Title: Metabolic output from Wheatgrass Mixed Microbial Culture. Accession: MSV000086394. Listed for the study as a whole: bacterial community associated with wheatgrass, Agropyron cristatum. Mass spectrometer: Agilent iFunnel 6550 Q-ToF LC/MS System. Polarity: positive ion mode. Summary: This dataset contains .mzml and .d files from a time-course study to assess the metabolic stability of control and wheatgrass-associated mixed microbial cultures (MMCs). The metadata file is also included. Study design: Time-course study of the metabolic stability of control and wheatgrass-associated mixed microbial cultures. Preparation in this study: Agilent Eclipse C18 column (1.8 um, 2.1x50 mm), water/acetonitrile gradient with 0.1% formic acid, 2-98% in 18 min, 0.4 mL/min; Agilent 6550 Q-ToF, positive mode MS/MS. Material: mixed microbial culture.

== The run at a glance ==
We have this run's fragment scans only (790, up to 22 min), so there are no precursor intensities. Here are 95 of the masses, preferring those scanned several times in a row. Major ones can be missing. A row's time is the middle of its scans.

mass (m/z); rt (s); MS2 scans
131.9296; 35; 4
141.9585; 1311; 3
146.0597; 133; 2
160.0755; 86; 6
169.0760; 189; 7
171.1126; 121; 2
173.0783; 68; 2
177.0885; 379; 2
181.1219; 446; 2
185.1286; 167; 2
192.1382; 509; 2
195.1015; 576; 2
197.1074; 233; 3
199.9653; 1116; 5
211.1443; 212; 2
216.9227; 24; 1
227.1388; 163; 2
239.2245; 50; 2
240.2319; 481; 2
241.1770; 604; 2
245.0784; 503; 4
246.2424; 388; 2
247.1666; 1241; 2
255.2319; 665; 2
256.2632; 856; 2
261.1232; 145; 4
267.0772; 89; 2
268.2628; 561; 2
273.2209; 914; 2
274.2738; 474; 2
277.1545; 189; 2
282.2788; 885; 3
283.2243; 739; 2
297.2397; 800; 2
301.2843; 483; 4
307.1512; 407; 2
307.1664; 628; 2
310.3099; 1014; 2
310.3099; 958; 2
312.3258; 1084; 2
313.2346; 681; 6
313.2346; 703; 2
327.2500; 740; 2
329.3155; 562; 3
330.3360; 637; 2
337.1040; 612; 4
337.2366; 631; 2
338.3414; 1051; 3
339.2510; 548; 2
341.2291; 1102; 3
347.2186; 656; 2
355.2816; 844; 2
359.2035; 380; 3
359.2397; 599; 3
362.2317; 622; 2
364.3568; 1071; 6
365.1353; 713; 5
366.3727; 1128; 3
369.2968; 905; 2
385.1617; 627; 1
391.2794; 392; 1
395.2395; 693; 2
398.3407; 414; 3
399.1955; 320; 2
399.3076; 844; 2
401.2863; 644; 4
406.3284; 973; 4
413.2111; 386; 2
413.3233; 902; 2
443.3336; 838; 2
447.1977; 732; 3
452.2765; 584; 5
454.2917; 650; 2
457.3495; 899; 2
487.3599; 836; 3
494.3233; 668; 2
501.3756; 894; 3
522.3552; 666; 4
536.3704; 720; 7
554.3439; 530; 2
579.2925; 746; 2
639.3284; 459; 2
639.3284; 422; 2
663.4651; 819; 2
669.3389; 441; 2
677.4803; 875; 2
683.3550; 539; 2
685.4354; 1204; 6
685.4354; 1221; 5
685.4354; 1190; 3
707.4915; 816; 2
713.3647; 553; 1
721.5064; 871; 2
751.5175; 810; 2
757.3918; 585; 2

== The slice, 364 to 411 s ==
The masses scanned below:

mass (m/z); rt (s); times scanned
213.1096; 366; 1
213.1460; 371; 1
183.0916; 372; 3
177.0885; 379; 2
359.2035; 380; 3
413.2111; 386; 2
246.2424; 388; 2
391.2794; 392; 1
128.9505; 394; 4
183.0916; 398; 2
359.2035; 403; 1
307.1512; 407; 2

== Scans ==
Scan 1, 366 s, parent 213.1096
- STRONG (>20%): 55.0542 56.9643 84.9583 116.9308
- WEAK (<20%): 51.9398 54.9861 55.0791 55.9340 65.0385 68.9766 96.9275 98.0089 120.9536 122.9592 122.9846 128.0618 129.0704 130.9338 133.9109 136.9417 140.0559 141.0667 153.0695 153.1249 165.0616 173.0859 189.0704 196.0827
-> By mass alone: 55.0542 C4H7+. No confident formula. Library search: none.

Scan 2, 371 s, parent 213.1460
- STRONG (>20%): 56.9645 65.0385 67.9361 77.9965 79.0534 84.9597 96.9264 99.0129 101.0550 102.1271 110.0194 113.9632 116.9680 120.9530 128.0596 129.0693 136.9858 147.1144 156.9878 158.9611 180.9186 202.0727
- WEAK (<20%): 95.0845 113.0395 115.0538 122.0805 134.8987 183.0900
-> By mass alone: 102.1271 C6H16N+, 79.0534 C6H7+. No confident formula. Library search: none.

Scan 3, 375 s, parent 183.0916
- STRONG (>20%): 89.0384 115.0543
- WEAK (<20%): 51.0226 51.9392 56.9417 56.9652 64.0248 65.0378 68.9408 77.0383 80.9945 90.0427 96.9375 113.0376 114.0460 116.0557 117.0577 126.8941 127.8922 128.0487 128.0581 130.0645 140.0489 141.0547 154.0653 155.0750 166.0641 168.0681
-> Likely Harman, Cc1nccc2c1[nH]c1ccccc12 (C12H10N2, [M+H]+). Confidence 0.78. Class: Harmala alkaloids.
Annotated peaks: 51.0226 = C4H3+; 65.0378 = C5H5+; 89.0384 = C7H5+; 113.0376 = C9H5+; 114.0460 = C9H6+•; 115.0543 = C9H7+; 128.0487 = C9H6N+; 140.0489 = C10H6N+; 154.0653 = C11H8N+
Chance of each structure for C12H10N2 [M+H]+: Harman, Cc1nccc2c1[nH]c1ccccc12 (78%); other (22%)

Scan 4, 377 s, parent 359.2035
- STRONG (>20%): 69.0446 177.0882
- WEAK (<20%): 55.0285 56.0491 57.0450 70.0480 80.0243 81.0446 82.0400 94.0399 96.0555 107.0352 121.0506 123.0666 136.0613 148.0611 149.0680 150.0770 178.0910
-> By mass alone: 96.0555 C4H6N3+, 80.0243 C3H2N3+, 69.0446 C3H5N2+, 56.0491 C3H6N+, 55.0285 C2H3N2+. Ranked ion formulas (unconfirmed): C14H27N6O5+, score 0.33. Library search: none.

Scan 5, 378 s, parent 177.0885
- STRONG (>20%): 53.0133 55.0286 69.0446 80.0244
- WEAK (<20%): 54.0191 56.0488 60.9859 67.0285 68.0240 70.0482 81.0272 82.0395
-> Ranked ion formulas (unconfirmed): C7H9N6+, score 0.76. If right, neutral C7H8N6, [M+H]+. If C7H9N6+: fragments: 80.0244 C3H2N3+, 69.0446 C3H5N2+, 55.0286 C2H3N2+, 53.0133 C2HN2+. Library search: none.

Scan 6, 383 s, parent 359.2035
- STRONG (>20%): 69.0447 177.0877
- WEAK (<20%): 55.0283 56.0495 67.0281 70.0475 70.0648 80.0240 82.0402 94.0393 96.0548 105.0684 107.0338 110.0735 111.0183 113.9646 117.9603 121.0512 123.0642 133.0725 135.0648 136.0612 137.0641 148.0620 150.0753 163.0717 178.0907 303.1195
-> By mass alone: 96.0548 C4H6N3+, 80.0240 C3H2N3+, 69.0447 C3H5N2+, 55.0283 C2H3N2+. Ranked ion formulas (unconfirmed): C14H27N6O5+, score 0.22. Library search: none.

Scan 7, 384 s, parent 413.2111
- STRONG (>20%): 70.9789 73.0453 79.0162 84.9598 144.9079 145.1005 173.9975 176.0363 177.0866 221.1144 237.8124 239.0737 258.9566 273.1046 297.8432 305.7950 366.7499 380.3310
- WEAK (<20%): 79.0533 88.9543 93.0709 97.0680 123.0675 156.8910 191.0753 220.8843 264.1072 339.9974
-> Best ion formula, uncertain: C15H30N6NaO6+. This scan alone may not settle the call. Much of the strong signal is not assigned to this ion.

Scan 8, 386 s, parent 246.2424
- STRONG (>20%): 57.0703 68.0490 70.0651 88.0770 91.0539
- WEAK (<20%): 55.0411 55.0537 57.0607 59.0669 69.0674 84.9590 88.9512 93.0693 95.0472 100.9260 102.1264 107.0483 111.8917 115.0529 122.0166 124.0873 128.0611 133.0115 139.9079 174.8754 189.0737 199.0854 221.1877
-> Likely formula C14H31NO2 ([M+H]+, ion C14H32NO2+).

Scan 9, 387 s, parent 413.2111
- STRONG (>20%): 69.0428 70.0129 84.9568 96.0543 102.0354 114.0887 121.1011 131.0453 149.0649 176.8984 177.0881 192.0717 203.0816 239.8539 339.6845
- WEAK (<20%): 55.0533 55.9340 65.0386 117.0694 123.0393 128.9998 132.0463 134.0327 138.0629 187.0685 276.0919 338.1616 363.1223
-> Best ion formula, uncertain: C15H30N6NaO6+. This scan alone may not settle the call.

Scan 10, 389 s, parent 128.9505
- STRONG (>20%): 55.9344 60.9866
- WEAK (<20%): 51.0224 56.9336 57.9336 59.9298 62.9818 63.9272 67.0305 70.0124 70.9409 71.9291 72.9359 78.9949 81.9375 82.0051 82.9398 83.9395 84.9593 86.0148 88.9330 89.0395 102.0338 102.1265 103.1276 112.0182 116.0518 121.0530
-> Reads as inorganic or metal-containing ion. Confidence 0.80.

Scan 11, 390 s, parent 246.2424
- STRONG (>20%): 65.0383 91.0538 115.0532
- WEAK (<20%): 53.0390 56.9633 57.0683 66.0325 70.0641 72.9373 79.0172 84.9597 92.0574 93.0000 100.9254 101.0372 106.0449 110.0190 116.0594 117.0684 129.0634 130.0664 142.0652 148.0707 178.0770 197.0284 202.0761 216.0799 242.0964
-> Best ion formula, uncertain: C14H32NO2+.

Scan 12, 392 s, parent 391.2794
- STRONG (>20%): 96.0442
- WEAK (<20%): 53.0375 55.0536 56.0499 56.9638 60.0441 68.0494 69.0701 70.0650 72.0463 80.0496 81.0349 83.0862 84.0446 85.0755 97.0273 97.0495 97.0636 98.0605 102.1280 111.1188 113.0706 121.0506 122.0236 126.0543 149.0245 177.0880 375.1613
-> By mass alone: 121.0506 C5H5N4+, 113.0706 C5H9N2O+, 98.0605 C5H8NO+, 96.0442 C5H6NO+, 84.0446 C4H6NO+, 80.0496 C5H6N+, 70.0650 C4H8N+, 69.0701 C5H9+, 68.0494 C4H6N+, 60.0441 C2H6NO+, 56.0499 C3H6N+, 55.0536 C4H7+. Commonly read as 84.0446 (glutamate or glutamine fragment), though other structures fit. Ranked ion formulas (unconfirmed): C19H39N2O6+, score 0.15. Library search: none.

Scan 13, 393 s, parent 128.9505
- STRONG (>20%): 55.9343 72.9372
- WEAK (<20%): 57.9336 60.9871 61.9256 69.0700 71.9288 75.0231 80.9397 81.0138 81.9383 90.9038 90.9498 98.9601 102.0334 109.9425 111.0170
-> Reads as inorganic or metal-containing ion. Confidence 0.80.

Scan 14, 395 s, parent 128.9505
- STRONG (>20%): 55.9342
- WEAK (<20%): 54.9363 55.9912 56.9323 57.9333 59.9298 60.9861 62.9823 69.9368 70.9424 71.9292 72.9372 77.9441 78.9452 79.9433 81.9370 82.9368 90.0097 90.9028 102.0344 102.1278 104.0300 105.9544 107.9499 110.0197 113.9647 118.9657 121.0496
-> Reads as inorganic or metal-containing ion. Confidence 0.80.

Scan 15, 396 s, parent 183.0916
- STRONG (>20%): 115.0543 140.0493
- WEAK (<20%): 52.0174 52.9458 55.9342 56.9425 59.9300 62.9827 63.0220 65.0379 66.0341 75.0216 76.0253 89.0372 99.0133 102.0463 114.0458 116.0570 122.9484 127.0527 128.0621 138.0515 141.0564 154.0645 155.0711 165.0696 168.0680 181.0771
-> Likely Harman, Cc1nccc2c1[nH]c1ccccc12 (C12H10N2, [M+H]+). Confidence 0.78. Class: Harmala alkaloids.
Annotated peaks: 63.0220 = C5H3+; 65.0379 = C5H5+; 114.0458 = C9H6+•; 115.0543 = C9H7+; 140.0493 = C10H6N+; 141.0564 = C10H7N+•; 154.0645 = C11H8N+
Chance of each structure for C12H10N2 [M+H]+: Harman, Cc1nccc2c1[nH]c1ccccc12 (78%); other (22%)

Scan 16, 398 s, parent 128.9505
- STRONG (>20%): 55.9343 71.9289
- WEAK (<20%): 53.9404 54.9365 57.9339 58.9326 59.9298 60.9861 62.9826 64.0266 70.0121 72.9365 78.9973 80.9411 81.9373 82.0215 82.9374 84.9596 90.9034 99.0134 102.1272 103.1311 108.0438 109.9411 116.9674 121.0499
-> Reads as inorganic or metal-containing ion. Confidence 0.80.

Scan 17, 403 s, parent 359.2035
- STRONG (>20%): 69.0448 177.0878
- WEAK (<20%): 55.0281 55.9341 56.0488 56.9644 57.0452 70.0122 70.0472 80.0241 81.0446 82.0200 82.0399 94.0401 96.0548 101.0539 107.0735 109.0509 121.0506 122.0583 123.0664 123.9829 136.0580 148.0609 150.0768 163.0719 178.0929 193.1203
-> By mass alone: 96.0548 C4H6N3+, 80.0241 C3H2N3+, 69.0448 C3H5N2+. Ranked ion formulas (unconfirmed): C14H27N6O5+, score 0.17. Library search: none.

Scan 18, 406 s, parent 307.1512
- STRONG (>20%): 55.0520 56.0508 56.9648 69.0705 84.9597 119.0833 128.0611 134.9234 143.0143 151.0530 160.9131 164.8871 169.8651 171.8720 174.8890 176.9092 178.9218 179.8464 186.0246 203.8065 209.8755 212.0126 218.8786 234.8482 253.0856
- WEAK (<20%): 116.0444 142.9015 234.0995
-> Best ion formula, uncertain: C15H24NaO5+. This spectrum alone may not be enough to confirm it. Much of the strong signal is not assigned to this ion.

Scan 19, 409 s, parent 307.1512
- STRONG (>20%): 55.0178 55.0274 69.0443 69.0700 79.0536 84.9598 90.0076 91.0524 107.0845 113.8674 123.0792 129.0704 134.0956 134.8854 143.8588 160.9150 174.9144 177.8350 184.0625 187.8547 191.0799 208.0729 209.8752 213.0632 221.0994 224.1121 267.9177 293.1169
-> By mass alone: 134.0956 C9H12N+, 129.0704 C10H9+, 79.0536 C6H7+, 69.0700 C5H9+, 69.0443 C3H5N2+, 55.0178 C3H3O+. No confident formula. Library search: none.

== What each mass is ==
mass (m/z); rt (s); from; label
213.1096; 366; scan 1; unlabelled
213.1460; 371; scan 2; unlabelled
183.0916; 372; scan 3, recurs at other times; likely Harman, C12H10N2 [M+H]+ (perhaps background, or a peak's tail)
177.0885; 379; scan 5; unlabelled
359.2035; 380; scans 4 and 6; unlabelled
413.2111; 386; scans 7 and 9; tentatively C15H30N6NaO6+ (the spectrum may be mixed)
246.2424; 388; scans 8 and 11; probably C14H31NO2 [M+H]+
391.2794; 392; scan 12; unlabelled
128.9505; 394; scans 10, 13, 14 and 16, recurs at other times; probably an inorganic or metal-containing ion (perhaps background, or a peak's tail)
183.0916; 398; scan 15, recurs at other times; likely Harman, C12H10N2 [M+H]+ (perhaps background, or a peak's tail)
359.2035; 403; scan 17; unlabelled
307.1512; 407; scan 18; tentatively C15H24NaO5+ (the spectrum may be mixed)